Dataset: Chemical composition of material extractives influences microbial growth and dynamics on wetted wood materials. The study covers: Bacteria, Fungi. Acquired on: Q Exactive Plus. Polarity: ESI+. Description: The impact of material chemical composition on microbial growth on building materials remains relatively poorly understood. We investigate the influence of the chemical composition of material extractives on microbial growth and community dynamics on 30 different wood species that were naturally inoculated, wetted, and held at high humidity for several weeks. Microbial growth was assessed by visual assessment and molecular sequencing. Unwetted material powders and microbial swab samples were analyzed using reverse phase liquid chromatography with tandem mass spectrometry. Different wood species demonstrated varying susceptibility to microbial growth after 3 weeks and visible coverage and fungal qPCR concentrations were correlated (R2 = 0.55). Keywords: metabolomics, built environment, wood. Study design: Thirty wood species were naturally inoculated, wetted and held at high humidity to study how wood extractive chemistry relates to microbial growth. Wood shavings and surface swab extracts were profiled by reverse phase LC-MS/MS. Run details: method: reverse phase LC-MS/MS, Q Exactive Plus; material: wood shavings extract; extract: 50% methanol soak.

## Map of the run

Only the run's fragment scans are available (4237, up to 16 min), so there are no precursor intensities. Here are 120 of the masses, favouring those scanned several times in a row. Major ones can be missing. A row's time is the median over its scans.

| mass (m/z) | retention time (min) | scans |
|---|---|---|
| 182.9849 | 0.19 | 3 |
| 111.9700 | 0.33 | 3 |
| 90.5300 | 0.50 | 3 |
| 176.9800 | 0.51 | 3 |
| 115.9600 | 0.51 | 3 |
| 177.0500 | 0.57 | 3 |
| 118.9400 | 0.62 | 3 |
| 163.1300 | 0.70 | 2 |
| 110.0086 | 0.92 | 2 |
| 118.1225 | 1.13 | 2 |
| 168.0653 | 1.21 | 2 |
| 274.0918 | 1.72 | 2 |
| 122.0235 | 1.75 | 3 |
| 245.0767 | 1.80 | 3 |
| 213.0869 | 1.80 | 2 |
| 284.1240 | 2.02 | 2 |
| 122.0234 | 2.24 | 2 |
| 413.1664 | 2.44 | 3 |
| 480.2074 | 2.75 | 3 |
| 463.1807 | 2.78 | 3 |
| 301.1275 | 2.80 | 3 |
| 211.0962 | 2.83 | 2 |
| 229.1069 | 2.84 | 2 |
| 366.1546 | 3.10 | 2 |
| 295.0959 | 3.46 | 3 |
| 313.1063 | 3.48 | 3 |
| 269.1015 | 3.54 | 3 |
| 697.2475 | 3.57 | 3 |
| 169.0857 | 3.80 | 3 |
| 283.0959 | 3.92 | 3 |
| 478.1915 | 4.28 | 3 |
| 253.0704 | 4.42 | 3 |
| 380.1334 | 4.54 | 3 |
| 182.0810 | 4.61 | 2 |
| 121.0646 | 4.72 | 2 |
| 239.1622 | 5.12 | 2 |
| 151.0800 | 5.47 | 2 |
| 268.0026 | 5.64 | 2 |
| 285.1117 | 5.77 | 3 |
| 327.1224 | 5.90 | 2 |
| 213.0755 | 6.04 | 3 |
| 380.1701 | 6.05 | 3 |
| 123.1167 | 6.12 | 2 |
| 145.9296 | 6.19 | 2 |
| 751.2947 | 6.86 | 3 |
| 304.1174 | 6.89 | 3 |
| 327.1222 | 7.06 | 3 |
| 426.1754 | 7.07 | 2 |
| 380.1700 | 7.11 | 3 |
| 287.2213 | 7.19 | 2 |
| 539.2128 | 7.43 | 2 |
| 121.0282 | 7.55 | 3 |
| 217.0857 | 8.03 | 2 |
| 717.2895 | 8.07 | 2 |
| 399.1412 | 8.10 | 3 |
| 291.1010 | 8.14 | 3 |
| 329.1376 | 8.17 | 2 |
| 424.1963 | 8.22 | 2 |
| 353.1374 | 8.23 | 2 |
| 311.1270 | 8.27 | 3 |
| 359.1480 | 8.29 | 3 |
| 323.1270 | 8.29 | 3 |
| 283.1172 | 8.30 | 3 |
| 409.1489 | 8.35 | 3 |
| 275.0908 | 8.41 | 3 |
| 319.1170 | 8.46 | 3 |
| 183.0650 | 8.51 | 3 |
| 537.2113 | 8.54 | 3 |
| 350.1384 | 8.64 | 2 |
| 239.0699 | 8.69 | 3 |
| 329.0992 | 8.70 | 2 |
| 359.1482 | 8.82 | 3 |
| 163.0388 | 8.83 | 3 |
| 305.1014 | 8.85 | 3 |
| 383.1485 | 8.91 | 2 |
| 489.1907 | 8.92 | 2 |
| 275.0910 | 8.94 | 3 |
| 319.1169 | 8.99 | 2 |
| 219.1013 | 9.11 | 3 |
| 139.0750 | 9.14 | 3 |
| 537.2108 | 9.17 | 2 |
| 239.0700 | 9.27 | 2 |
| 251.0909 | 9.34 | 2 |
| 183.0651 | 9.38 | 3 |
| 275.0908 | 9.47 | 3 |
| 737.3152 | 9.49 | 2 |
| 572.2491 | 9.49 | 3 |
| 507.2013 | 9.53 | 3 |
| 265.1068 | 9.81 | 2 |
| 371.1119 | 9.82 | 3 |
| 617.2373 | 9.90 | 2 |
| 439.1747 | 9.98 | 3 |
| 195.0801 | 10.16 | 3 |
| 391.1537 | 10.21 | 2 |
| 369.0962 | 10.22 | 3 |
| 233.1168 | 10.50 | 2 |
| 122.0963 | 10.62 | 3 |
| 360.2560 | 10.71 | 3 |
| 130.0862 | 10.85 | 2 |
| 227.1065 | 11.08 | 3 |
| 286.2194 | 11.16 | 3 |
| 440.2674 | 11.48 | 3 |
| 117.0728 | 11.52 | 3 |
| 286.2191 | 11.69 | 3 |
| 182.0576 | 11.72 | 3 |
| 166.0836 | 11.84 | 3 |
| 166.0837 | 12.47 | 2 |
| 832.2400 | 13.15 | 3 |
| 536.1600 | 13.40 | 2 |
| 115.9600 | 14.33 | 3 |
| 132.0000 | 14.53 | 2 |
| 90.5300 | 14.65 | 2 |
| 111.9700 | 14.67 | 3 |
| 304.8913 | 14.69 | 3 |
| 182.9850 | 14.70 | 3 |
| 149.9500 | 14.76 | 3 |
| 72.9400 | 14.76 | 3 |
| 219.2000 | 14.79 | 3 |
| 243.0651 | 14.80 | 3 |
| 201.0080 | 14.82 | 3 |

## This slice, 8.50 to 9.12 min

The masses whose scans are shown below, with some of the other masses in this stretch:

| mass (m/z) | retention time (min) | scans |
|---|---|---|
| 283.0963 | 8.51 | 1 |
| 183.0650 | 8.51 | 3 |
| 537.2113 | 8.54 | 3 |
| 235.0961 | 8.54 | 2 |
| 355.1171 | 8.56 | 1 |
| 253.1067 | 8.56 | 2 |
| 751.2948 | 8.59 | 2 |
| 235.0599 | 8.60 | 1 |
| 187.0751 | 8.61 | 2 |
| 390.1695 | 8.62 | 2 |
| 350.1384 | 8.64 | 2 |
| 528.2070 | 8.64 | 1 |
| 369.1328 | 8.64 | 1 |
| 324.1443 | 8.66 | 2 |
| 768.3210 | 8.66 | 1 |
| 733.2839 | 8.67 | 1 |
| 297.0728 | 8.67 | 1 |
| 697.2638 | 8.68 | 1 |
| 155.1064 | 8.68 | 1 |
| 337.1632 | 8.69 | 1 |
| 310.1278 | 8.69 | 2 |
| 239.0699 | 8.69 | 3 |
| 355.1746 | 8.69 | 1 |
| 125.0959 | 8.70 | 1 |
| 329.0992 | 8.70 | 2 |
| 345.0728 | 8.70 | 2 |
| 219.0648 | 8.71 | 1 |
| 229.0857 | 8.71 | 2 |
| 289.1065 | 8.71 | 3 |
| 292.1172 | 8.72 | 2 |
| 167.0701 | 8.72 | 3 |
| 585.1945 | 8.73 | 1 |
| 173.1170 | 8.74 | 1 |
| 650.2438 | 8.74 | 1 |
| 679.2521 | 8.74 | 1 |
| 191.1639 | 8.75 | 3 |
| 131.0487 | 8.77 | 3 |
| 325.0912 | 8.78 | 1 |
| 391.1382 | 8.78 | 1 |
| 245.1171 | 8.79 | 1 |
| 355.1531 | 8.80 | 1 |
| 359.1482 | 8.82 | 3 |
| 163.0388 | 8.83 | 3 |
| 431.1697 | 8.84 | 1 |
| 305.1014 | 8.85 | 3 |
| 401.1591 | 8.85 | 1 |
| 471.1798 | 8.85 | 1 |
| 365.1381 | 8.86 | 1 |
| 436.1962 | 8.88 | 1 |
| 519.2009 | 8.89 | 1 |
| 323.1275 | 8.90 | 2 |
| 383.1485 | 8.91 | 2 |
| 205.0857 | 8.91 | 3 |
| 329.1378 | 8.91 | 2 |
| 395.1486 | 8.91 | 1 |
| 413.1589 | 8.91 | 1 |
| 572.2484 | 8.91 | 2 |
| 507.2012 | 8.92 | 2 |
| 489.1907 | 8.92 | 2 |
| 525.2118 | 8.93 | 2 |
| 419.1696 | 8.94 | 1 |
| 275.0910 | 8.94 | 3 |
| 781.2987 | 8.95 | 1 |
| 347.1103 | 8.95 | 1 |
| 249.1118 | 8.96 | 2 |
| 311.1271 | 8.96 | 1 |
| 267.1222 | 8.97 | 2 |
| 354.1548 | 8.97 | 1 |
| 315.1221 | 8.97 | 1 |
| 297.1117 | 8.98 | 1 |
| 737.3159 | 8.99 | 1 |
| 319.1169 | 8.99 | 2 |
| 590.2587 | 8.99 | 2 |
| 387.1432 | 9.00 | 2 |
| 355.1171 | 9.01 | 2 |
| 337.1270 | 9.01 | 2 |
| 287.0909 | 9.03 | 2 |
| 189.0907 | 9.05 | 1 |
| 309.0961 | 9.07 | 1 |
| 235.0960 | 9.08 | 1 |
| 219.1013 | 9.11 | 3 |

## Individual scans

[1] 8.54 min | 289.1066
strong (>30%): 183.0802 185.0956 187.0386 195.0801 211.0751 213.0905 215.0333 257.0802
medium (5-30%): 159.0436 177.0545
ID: Ion C16H17O5+, likely [M+H]+ of C16H16O5; structure open.
Annotated peaks: 159.0436: C10H7O2+; 177.0545: C10H9O3+; 183.0802: C13H11O+; 185.0956: C13H13O+; 187.0386: C11H7O3+; 195.0801: C14H11O+ (C2H6O4 lost); 211.0751: C14H11O2+ (C2H6O3 lost); 213.0905: C14H13O2+ (C2H4O3 lost); 215.0333: C12H7O4+ (C4H10O lost); 257.0802: C15H13O4+ (CH4O lost)

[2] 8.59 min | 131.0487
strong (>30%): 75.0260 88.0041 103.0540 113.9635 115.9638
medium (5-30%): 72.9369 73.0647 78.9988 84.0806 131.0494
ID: Precursor loses CO to 103.0540. Low-mass fragments fit 103.0540 C8H7+, 84.0806 C5H10N+. Formula: undetermined. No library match.

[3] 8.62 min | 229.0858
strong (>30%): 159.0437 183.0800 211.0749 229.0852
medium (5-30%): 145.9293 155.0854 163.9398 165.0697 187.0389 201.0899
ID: Ion formula C14H13O3+; adduct and structure open.
Annotated peaks: 155.0854: C12H11+ (C2H2O3 lost); 159.0437: C10H7O2+ (C4H6O lost); 165.0697: C13H9+ (CH2O2 + H2O lost); 183.0800: C13H11O+ (CH2O2 lost); 187.0389: C11H7O3+ (C3H6 lost); 201.0899: C13H13O2+ (CO lost); 211.0749: C14H11O2+ (H2O lost); 229.0852: C14H13O3+ (precursor)

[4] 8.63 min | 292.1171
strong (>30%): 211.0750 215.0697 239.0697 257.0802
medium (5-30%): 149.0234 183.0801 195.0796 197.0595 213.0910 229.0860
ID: Ion C15H18NO5+, likely [M+NH4]+ of C15H14O5; structure open.
Annotated peaks: 149.0234: C8H5O3+; 183.0801: C13H11O+; 195.0796: C14H11O+; 197.0595: C13H9O2+; 211.0750: C14H11O2+; 213.0910: C14H13O2+ (CH5NO3 lost); 215.0697: C13H11O3+ (C2H7NO2 lost); 229.0860: C14H13O3+ (CH5NO2 lost); 239.0697: C15H11O3+ (2 H2O + NH3 lost); 257.0802: C15H13O4+ (H2O + NH3 lost)

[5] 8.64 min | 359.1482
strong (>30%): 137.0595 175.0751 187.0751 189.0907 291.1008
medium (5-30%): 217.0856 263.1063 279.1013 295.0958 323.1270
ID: Formula C20H22O6, ion [M+H]+. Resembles pinoresinol (c1cc(C2OCC3C(c4ccc(O)c(OC)c4)OCC23)cc(OC)c1O) but not peak for peak; possibly an isomer.
Annotated peaks: 137.0595: C8H9O2+; 175.0751: C11H11O2+; 187.0751: C12H11O2+; 189.0907: C12H13O2+; 217.0856: C13H13O3+; 263.1063: C18H15O2+; 279.1013: C18H15O3+; 291.1008: C19H15O3+; 323.1270: C20H19O4+ (2 H2O lost)

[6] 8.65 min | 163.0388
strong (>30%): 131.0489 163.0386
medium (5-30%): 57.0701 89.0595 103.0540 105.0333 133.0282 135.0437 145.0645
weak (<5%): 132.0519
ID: Level 3: related to the [M+H-H2O]+ ion of Tropic acid, O=C(O)C(CO)c1ccccc1, with +O -H2 (+13.9793 Da). Ion formula C9H7O3+. The formula is firmer than the structure.
Annotated peaks: 105.0333: C7H5O+ (C2H2O2 lost); 133.0282: C8H5O2+ (CH2O lost); 135.0437: C8H7O2+ (CO lost); 163.0386: C9H7O3+ (precursor)

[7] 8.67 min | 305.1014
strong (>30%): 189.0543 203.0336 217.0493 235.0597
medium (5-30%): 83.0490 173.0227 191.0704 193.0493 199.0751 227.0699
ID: Ion C16H17O6+, likely [M+H]+ of C16H16O6; structure open.
Annotated peaks: 83.0490: C5H7O+; 189.0543: C11H9O3+; 191.0704: C11H11O3+; 193.0493: C10H9O4+; 199.0751: C13H11O2+; 203.0336: C11H7O4+; 217.0493: C12H9O4+ (C4H8O2 lost); 227.0699: C14H11O3+ (C2H6O3 lost); 235.0597: C12H11O5+ (C4H6O lost)

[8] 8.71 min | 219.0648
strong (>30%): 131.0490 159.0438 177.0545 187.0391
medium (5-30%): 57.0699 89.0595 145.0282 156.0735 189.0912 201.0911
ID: Ion C12H11O4+, likely [M+H]+ of C12H10O4; structure open.
Annotated peaks: 131.0490: C9H7O+ (C3H4O3 lost); 145.0282: C9H5O2+ (C3H6O2 lost); 159.0438: C10H7O2+ (C2H4O2 lost); 177.0545: C10H9O3+ (C2H2O lost); 187.0391: C11H7O3+ (CH4O lost)

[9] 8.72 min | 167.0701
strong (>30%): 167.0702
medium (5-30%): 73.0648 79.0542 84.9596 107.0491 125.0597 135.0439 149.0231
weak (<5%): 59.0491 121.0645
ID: Ion C9H11O3+, likely [M+H]+ of C9H10O3; structure open.

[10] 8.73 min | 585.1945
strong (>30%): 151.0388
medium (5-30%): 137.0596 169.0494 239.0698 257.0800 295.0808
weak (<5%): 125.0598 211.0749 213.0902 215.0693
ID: Candidate ion formulas, none certain: C28H34NaO12+ 0.13. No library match.

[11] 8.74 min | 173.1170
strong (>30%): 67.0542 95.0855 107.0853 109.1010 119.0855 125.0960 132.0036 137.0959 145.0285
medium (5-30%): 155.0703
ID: Ion C9H17O3+, likely [M+H]+ of C9H16O3; structure open.
Annotated peaks: 67.0542: C5H7+; 95.0855: C7H11+ (C2H6O3 lost); 107.0853: C8H11+; 109.1010: C8H13+ (CH2O2 + H2O lost); 119.0855: C9H11+ (3 H2O lost); 125.0960: C8H13O+ (CH4O2 lost); 137.0959: C9H13O+ (2 H2O lost)
Chance of each structure for C9H16O3 [M+H]+: Hexacyclonate, O=C(O)CC1(CO)CCCCC1 (0.23); 4-methyl-1,3,3a,4,5,6,7,7a-octahydro-2-benzofuran-5,6-diol, CC1C(O)C(O)CC2COCC21 (0.11); 5-hydroxy-4-methyloxonan-2-one, CC1CC(=O)OCCCCC1O (0.03); something else (0.63)

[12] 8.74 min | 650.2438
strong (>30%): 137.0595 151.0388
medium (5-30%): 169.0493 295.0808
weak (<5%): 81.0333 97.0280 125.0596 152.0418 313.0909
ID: Ion formula probably C31H40NO14+.
Annotated peaks: 137.0595: C8H9O2+; 151.0388: C8H7O3+; 169.0493: C8H9O4+; 295.0808: C14H15O7+

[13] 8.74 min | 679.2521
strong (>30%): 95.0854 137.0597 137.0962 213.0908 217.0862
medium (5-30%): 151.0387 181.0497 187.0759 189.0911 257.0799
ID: Low-mass fragments fit 95.0854 C7H11+. Candidate ion formulas, none certain: C40H39O10+ 0.15. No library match.

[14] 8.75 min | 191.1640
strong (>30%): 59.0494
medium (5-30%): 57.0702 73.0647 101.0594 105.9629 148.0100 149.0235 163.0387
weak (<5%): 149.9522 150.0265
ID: Ion C10H23O3+, likely [M+H]+ of C10H22O3; structure open. Likely class: Organooxygen compounds.
Annotated peaks: 57.0702: C4H9+; 59.0494: C3H7O+; 73.0647: C4H9O+; 101.0594: C5H9O2+
Chance of each structure for C10H22O3 [M+H]+: 1-(1-butoxypropan-2-yloxy)propan-2-ol, CCCCOCC(C)OCC(C)O (0.20); 2-(2-butoxypropoxy)propan-1-ol, CCCCOC(C)COC(C)CO (0.04); something else (0.76)

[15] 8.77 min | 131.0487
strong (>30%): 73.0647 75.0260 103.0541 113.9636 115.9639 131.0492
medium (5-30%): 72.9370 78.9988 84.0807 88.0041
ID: Precursor loses CO to 103.0541. Low-mass fragments fit 103.0541 C8H7+, 84.0807 C5H10N+. Formula: undetermined. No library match.

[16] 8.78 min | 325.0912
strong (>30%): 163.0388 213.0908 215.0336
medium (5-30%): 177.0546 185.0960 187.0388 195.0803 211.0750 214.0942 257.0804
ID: Ion formula probably C15H17O8+.
Annotated peaks: 163.0388: C9H7O3+; 177.0546: C10H9O3+; 185.0960: C13H13O+; 187.0388: C11H7O3+; 195.0803: C14H11O+; 211.0750: C14H11O2+; 213.0908: C14H13O2+; 215.0336: C12H7O4+

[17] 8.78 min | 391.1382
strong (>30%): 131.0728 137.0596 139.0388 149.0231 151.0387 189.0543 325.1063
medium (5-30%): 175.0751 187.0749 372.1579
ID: Ion formula probably C20H23O8+.
Annotated peaks: 137.0596: C8H9O2+; 139.0388: C7H7O3+; 149.0231: C8H5O3+; 151.0387: C8H7O3+; 175.0751: C11H11O2+; 187.0749: C12H11O2+; 189.0543: C11H9O3+; 325.1063: C19H17O5+
Chance of each structure for C20H22O8 [M+H]+: Prinsepiol, COc1cc(C2OCC3(O)C(c4ccc(O)c(OC)c4)OCC23O)ccc1O (0.14); something else (0.86)

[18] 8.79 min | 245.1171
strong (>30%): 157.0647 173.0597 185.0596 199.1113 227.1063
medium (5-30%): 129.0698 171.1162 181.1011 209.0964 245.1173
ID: Ion formula C15H17O3+; adduct and structure open.
Annotated peaks: 129.0698: C10H9+; 157.0647: C11H9O+ (C4H8O2 lost); 171.1162: C13H15+ (C2H2O3 lost); 173.0597: C11H9O2+ (C4H8O lost); 181.1011: C14H13+ (CH2O2 + H2O lost); 185.0596: C12H9O2+ (C3H8O lost); 199.1113: C14H15O+ (CH2O2 lost); 209.0964: C15H13O+ (2 H2O lost); 227.1063: C15H15O2+ (H2O lost); 245.1173: C15H17O3+ (precursor)

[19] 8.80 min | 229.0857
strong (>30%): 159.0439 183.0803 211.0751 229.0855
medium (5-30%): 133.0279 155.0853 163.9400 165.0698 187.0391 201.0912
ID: Ion formula C14H13O3+; adduct and structure open.
Annotated peaks: 133.0279: C8H5O2+ (C6H8O lost); 155.0853: C12H11+ (C2H2O3 lost); 159.0439: C10H7O2+ (C4H6O lost); 165.0698: C13H9+ (CH2O2 + H2O lost); 183.0803: C13H11O+ (CH2O2 lost); 187.0391: C11H7O3+ (C3H6 lost); 201.0912: C13H13O2+ (CO lost); 211.0751: C14H11O2+ (H2O lost); 229.0855: C14H13O3+ (precursor)

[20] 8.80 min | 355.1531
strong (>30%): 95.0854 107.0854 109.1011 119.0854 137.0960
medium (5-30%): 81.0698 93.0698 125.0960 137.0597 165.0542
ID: Ion formula probably C21H23O5+.
Annotated peaks: 81.0698: C6H9+; 93.0698: C7H9+; 95.0854: C7H11+; 107.0854: C8H11+; 109.1011: C8H13+; 119.0854: C9H11+; 125.0960: C8H13O+; 137.0597: C8H9O2+; 137.0960: C9H13O+; 165.0542: C9H9O3+

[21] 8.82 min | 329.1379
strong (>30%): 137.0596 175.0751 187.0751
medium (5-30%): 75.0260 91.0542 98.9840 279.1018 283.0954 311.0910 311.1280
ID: Ion formula C19H21O5+; adduct and structure open.
Annotated peaks: 91.0542: C7H7+; 137.0596: C8H9O2+; 175.0751: C11H11O2+; 187.0751: C12H11O2+; 279.1018: C18H15O3+; 283.0954: C17H15O4+ (C2H6O lost); 311.1280: C19H19O4+ (H2O lost)

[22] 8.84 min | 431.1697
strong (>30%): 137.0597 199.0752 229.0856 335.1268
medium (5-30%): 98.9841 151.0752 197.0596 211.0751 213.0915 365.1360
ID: Candidate ion formulas, none certain: C23H27O8+ 0.88. Assuming C23H27O8+: peaks explained: 365.1360 C22H21O5+, 335.1268 C21H19O4+, 229.0856 C14H13O3+, 213.0915 C14H13O2+, 211.0751 C14H11O2+, 199.0752 C13H11O2+, 197.0596 C13H9O2+, 151.0752 C9H11O2+, 137.0597 C8H9O2+. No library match.

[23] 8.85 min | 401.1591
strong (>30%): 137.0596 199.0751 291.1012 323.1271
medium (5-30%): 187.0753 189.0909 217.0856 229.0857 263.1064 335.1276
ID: Ion C22H25O7+, likely [M+H]+ of C22H24O7; structure open.
Annotated peaks: 137.0596: C8H9O2+; 187.0753: C12H11O2+; 189.0909: C12H13O2+; 199.0751: C13H11O2+; 217.0856: C13H13O3+; 229.0857: C14H13O3+; 263.1064: C18H15O2+; 291.1012: C19H15O3+; 323.1271: C20H19O4+ (C2H6O3 lost); 335.1276: C21H19O4+

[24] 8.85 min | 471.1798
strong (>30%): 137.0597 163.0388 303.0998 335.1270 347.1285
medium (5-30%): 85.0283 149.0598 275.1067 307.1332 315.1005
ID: Ion formula probably C29H27O6+.
Annotated peaks: 85.0283: C4H5O2+; 137.0597: C8H9O2+; 149.0598: C9H9O2+; 163.0388: C9H7O3+; 275.1067: C19H15O2+; 303.0998: C20H15O3+; 307.1332: C20H19O3+; 315.1005: C21H15O3+; 335.1270: C21H19O4+; 347.1285: C22H19O4+

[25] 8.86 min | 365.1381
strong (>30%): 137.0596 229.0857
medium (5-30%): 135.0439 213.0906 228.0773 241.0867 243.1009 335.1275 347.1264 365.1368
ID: Ion formula probably C22H21O5+.
Annotated peaks: 135.0439: C8H7O2+; 137.0596: C8H9O2+; 213.0906: C14H13O2+; 229.0857: C14H13O3+; 241.0867: C15H13O3+; 243.1009: C15H15O3+; 335.1275: C21H19O4+ (CH2O lost); 347.1264: C22H19O4+ (H2O lost); 365.1368: C22H21O5+ (precursor)

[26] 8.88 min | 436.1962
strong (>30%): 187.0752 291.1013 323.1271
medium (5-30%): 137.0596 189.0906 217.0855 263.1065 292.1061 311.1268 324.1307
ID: Ion formula probably C22H30NO8+.
Annotated peaks: 137.0596: C8H9O2+; 187.0752: C12H11O2+; 189.0906: C12H13O2+; 217.0855: C13H13O3+; 291.1013: C19H15O3+; 311.1268: C19H19O4+; 323.1271: C20H19O4+
Chance of each structure for C22H26O8 [M+NH4]+: Olivil monoacetate, COc1cc(CC2(O)COC(c3ccc(O)c(OC)c3)C2COC(C)=O)ccc1O (0.37); something else (0.63)

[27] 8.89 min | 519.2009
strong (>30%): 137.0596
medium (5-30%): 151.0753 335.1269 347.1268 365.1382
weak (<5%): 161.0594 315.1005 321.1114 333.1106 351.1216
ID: Ion formula C30H31O8+; adduct and structure open.
Annotated peaks: 137.0596: C8H9O2+; 151.0753: C9H11O2+; 333.1106: C21H17O4+; 335.1269: C21H19O4+; 347.1268: C22H19O4+; 365.1382: C22H21O5+

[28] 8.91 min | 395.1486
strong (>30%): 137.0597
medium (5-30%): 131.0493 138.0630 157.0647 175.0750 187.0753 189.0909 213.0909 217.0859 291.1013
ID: Ion formula probably C23H23O6+.
Annotated peaks: 131.0493: C9H7O+; 137.0597: C8H9O2+; 157.0647: C11H9O+; 175.0750: C11H11O2+; 187.0753: C12H11O2+; 189.0909: C12H13O2+; 213.0909: C14H13O2+; 217.0859: C13H13O3+; 291.1013: C19H15O3+

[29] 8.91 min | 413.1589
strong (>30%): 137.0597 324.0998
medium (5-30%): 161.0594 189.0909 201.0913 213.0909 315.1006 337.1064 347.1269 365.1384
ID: Candidate ion formulas, none certain: C23H25O7+ 0.59. The first would be C23H24O7 as [M+H]+. Assuming C23H25O7+: assigned ions: 365.1384 C22H21O5+, 347.1269 C22H19O4+, 337.1064 C20H17O5+, 315.1006 C21H15O3+, 213.0909 C14H13O2+, 201.0913 C13H13O2+, 189.0909 C12H13O2+, 161.0594 C10H9O2+, 137.0597 C8H9O2+. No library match.

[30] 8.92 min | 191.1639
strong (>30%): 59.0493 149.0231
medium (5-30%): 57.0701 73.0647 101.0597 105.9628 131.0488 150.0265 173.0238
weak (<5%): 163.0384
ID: Ion C10H23O3+, likely [M+H]+ of C10H22O3; structure open. Likely class: Organooxygen compounds.
Annotated peaks: 57.0701: C4H9+; 59.0493: C3H7O+; 73.0647: C4H9O+; 101.0597: C5H9O2+
Chance of each structure for C10H22O3 [M+H]+: 1-(1-butoxypropan-2-yloxy)propan-2-ol, CCCCOCC(C)OCC(C)O (0.20); 2-(2-butoxypropoxy)propan-1-ol, CCCCOC(C)COC(C)CO (0.04); something else (0.76)

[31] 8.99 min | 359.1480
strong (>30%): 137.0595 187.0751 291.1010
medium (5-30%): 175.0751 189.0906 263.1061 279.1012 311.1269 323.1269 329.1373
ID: C20H22O6, [M+H]+: pinoresinol or an isomer (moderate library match). O(C)c1cc(C2OCC3C(c4ccc(O)c(OC)c4)OCC23)ccc1O.
Annotated peaks: 137.0595: C8H9O2+; 175.0751: C11H11O2+; 187.0751: C12H11O2+; 189.0906: C12H13O2+; 263.1061: C18H15O2+; 279.1012: C18H15O3+; 291.1010: C19H15O3+; 311.1269: C19H19O4+ (CH4O2 lost); 323.1269: C20H19O4+ (2 H2O lost)

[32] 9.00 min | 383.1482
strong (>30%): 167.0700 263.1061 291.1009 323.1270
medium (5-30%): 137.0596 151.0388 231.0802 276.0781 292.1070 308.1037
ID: Elutes with scan 23, and the two masses fit one molecule, C22H24O7, as [M+H]+ there and [M+H-H2O]+ here. The ion is then C22H23O6+.
Annotated peaks: 137.0596: C8H9O2+; 151.0388: C8H7O3+; 167.0700: C9H11O3+; 231.0802: C17H11O+; 263.1061: C18H15O2+; 291.1009: C19H15O3+ (C3H8O3 lost); 323.1270: C20H19O4+ (C2H4O2 lost)
Chance of each structure: COc1cc(-c2c(C)c(COC(C)=O)cc3cc(OC)c(O)cc23)ccc1O as [M+H]+ (in silico) (0.07); COc1cc(C2Oc3c(OC)cc(C=CCO)cc3C2COC(C)=O)ccc1O as [M+H-H2O]+ (in silico) (0.03); something else (0.90)

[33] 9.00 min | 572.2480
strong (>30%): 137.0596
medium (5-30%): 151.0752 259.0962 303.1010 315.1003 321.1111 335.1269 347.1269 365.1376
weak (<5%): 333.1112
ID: Ion C30H38NO10+, likely [M+NH4]+ of C30H34O10; structure open.
Annotated peaks: 137.0596: C8H9O2+; 151.0752: C9H11O2+; 259.0962: C15H15O4+; 303.1010: C20H15O3+; 321.1111: C20H17O4+; 333.1112: C21H17O4+; 335.1269: C21H19O4+; 347.1269: C22H19O4+; 365.1376: C22H21O5+

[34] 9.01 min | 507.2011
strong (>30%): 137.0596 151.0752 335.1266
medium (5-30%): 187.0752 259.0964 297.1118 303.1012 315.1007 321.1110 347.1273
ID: Ion C29H31O8+, likely [M+H]+ of C29H30O8; structure open.
Annotated peaks: 137.0596: C8H9O2+; 151.0752: C9H11O2+; 187.0752: C12H11O2+; 259.0964: C15H15O4+; 297.1118: C18H17O4+; 303.1012: C20H15O3+; 315.1007: C21H15O3+; 321.1110: C20H17O4+; 335.1266: C21H19O4+; 347.1273: C22H19O4+

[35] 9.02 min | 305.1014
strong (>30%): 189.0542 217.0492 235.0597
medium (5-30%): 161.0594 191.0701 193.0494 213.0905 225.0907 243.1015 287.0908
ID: Ion C16H17O6+, likely [M+H]+ of C16H16O6; structure open.
Annotated peaks: 161.0594: C10H9O2+; 189.0542: C11H9O3+; 191.0701: C11H11O3+; 193.0494: C10H9O4+; 213.0905: C14H13O2+ (C2H4O4 lost); 217.0492: C12H9O4+ (C4H8O2 lost); 225.0907: C15H13O2+ (CH4O4 lost); 235.0597: C12H11O5+ (C4H6O lost); 243.1015: C15H15O3+ (CH2O3 lost); 287.0908: C16H15O5+ (H2O lost)

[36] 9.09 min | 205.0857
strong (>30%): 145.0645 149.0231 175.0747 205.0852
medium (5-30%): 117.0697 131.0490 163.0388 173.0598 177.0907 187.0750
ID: Ion formula C12H13O3+; adduct and structure open.
Annotated peaks: 117.0697: C9H9+ (C3H4O3 lost); 131.0490: C9H7O+ (C3H6O2 lost); 145.0645: C10H9O+ (C2H4O2 lost); 149.0231: C8H5O3+ (C4H8 lost); 163.0388: C9H7O3+ (C3H6 lost); 173.0598: C11H9O2+ (CH4O lost); 175.0747: C11H11O2+ (CH2O lost); 177.0907: C11H13O2+ (CO lost); 187.0750: C12H11O2+ (H2O lost); 205.0852: C12H13O3+ (precursor)

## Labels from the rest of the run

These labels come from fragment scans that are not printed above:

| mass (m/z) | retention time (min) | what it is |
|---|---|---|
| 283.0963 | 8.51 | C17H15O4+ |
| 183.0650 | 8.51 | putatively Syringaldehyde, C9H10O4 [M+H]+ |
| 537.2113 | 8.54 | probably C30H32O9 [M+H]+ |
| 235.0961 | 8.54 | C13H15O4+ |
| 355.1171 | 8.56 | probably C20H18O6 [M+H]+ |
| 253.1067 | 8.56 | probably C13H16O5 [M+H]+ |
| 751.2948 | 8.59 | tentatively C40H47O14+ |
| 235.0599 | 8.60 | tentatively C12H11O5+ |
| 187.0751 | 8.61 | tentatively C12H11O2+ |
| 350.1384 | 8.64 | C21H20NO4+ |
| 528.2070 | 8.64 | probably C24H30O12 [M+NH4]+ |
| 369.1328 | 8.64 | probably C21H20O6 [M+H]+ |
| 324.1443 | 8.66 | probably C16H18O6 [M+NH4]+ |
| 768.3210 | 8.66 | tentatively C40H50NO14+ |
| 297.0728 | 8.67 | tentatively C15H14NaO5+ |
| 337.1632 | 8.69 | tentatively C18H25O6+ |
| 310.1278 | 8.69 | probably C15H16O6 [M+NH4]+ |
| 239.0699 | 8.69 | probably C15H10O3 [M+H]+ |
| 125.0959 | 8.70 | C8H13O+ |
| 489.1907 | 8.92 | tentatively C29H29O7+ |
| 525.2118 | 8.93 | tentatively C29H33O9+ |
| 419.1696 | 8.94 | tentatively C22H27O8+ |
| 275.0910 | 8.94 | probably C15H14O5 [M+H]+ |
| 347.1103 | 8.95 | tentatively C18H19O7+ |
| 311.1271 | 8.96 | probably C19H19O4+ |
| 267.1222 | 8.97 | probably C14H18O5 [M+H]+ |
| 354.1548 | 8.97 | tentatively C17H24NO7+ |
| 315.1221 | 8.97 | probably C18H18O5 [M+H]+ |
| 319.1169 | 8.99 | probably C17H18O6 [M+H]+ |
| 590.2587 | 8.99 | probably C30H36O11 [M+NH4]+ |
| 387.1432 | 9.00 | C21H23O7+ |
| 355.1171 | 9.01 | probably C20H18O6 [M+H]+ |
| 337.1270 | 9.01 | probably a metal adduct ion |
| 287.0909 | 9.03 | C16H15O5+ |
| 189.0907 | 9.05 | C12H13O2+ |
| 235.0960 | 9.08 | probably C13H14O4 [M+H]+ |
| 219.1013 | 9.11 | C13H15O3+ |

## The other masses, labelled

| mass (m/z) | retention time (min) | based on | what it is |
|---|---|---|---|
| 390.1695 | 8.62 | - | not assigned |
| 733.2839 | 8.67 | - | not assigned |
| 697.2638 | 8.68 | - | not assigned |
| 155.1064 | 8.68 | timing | probably [M+H-H2O]+ of the molecule that gives 173.1170 (C9H16O3) |
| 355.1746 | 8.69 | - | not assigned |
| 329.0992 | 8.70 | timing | probably [M+Na]+ of the molecule that gives 324.1443 (C16H18O6) |
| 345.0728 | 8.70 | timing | probably [M+K]+ of the molecule that gives 324.1443 (C16H18O6) |
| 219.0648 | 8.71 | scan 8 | probably C12H10O4 [M+H]+ |
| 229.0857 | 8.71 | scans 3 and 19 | C14H13O3+ |
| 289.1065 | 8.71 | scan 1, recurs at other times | probably C16H16O5 [M+H]+ (perhaps background, or a peak's tail) |
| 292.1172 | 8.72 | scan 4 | probably C15H14O5 [M+NH4]+ |
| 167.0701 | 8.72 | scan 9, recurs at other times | probably C9H10O3 [M+H]+ (perhaps background, or a peak's tail) |
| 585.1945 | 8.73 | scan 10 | not assigned |
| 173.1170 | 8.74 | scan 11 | probably C9H16O3 [M+H]+ |
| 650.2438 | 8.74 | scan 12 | tentatively C31H40NO14+ |
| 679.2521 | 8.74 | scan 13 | not assigned |
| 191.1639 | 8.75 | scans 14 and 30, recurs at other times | probably C10H22O3 [M+H]+ (perhaps background, or a peak's tail) |
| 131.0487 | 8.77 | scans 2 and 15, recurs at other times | not assigned (perhaps background, or a peak's tail) |
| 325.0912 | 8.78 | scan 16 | tentatively C15H17O8+ |
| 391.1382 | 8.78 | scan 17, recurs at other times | tentatively C20H23O8+ (perhaps background, or a peak's tail) |
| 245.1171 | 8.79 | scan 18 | C15H17O3+ |
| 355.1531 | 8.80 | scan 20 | tentatively C21H23O5+ |
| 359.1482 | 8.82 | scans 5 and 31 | tentatively pinoresinol or an isomer, C20H22O6 [M+H]+ |
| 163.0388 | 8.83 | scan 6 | C9H7O3+ |
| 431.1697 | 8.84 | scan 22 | not assigned |
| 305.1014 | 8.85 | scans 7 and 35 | probably C16H16O6 [M+H]+ |
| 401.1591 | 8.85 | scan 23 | probably C22H24O7 [M+H]+ |
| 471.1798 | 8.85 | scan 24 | tentatively C29H27O6+ |
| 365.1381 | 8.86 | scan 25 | tentatively C22H21O5+ |
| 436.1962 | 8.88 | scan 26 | tentatively C22H30NO8+ |
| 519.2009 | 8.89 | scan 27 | C30H31O8+ |
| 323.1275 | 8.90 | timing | probably [M+H-2H2O]+ of the molecule that gives 359.1482 (tentatively pinoresinol or an isomer) |
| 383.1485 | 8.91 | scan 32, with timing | probably [M+H-H2O]+ of the molecule that gives 401.1591 (C22H24O7) |
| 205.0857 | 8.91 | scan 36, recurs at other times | C12H13O3+ (perhaps background, or a peak's tail) |
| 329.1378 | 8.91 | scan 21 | C19H21O5+ |
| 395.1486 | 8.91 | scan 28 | tentatively C23H23O6+ |
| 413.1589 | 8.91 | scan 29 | not assigned |
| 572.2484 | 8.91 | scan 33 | probably C30H34O10 [M+NH4]+ |
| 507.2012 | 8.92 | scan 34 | probably C29H30O8 [M+H]+ |
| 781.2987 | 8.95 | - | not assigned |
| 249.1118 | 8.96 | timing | probably [M+H-H2O]+ of the molecule that gives 267.1222 (C14H18O5) |
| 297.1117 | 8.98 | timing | probably [M+H-H2O]+ of the molecule that gives 315.1221 (C18H18O5) |
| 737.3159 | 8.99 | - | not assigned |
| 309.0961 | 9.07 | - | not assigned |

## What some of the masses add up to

- At 8.66 min, 3 masses probably come from one molecule, C16H18O6: 324.1443 [M+NH4]+, 329.0992 [M+Na]+ and 345.0728 [M+K]+.
- At 8.74 min, 2 masses probably come from one molecule, C9H16O3: 173.1170 [M+H]+ and 155.1064 [M+H-H2O]+.
- At 8.82 min, 2 masses probably come from one molecule, tentatively pinoresinol or an isomer (C20H22O6): 359.1482 [M+H]+ and 323.1275 [M+H-2H2O]+.
- At 8.85 min, 2 masses probably come from one molecule, C22H24O7: 401.1591 [M+H]+ and 383.1485 [M+H-H2O]+.
- At 8.97 min, 2 masses probably come from one molecule, C14H18O5: 267.1222 [M+H]+ and 249.1118 [M+H-H2O]+.
- At 8.97 min, 2 masses probably come from one molecule, C18H18O5: 315.1221 [M+H]+ and 297.1117 [M+H-H2O]+.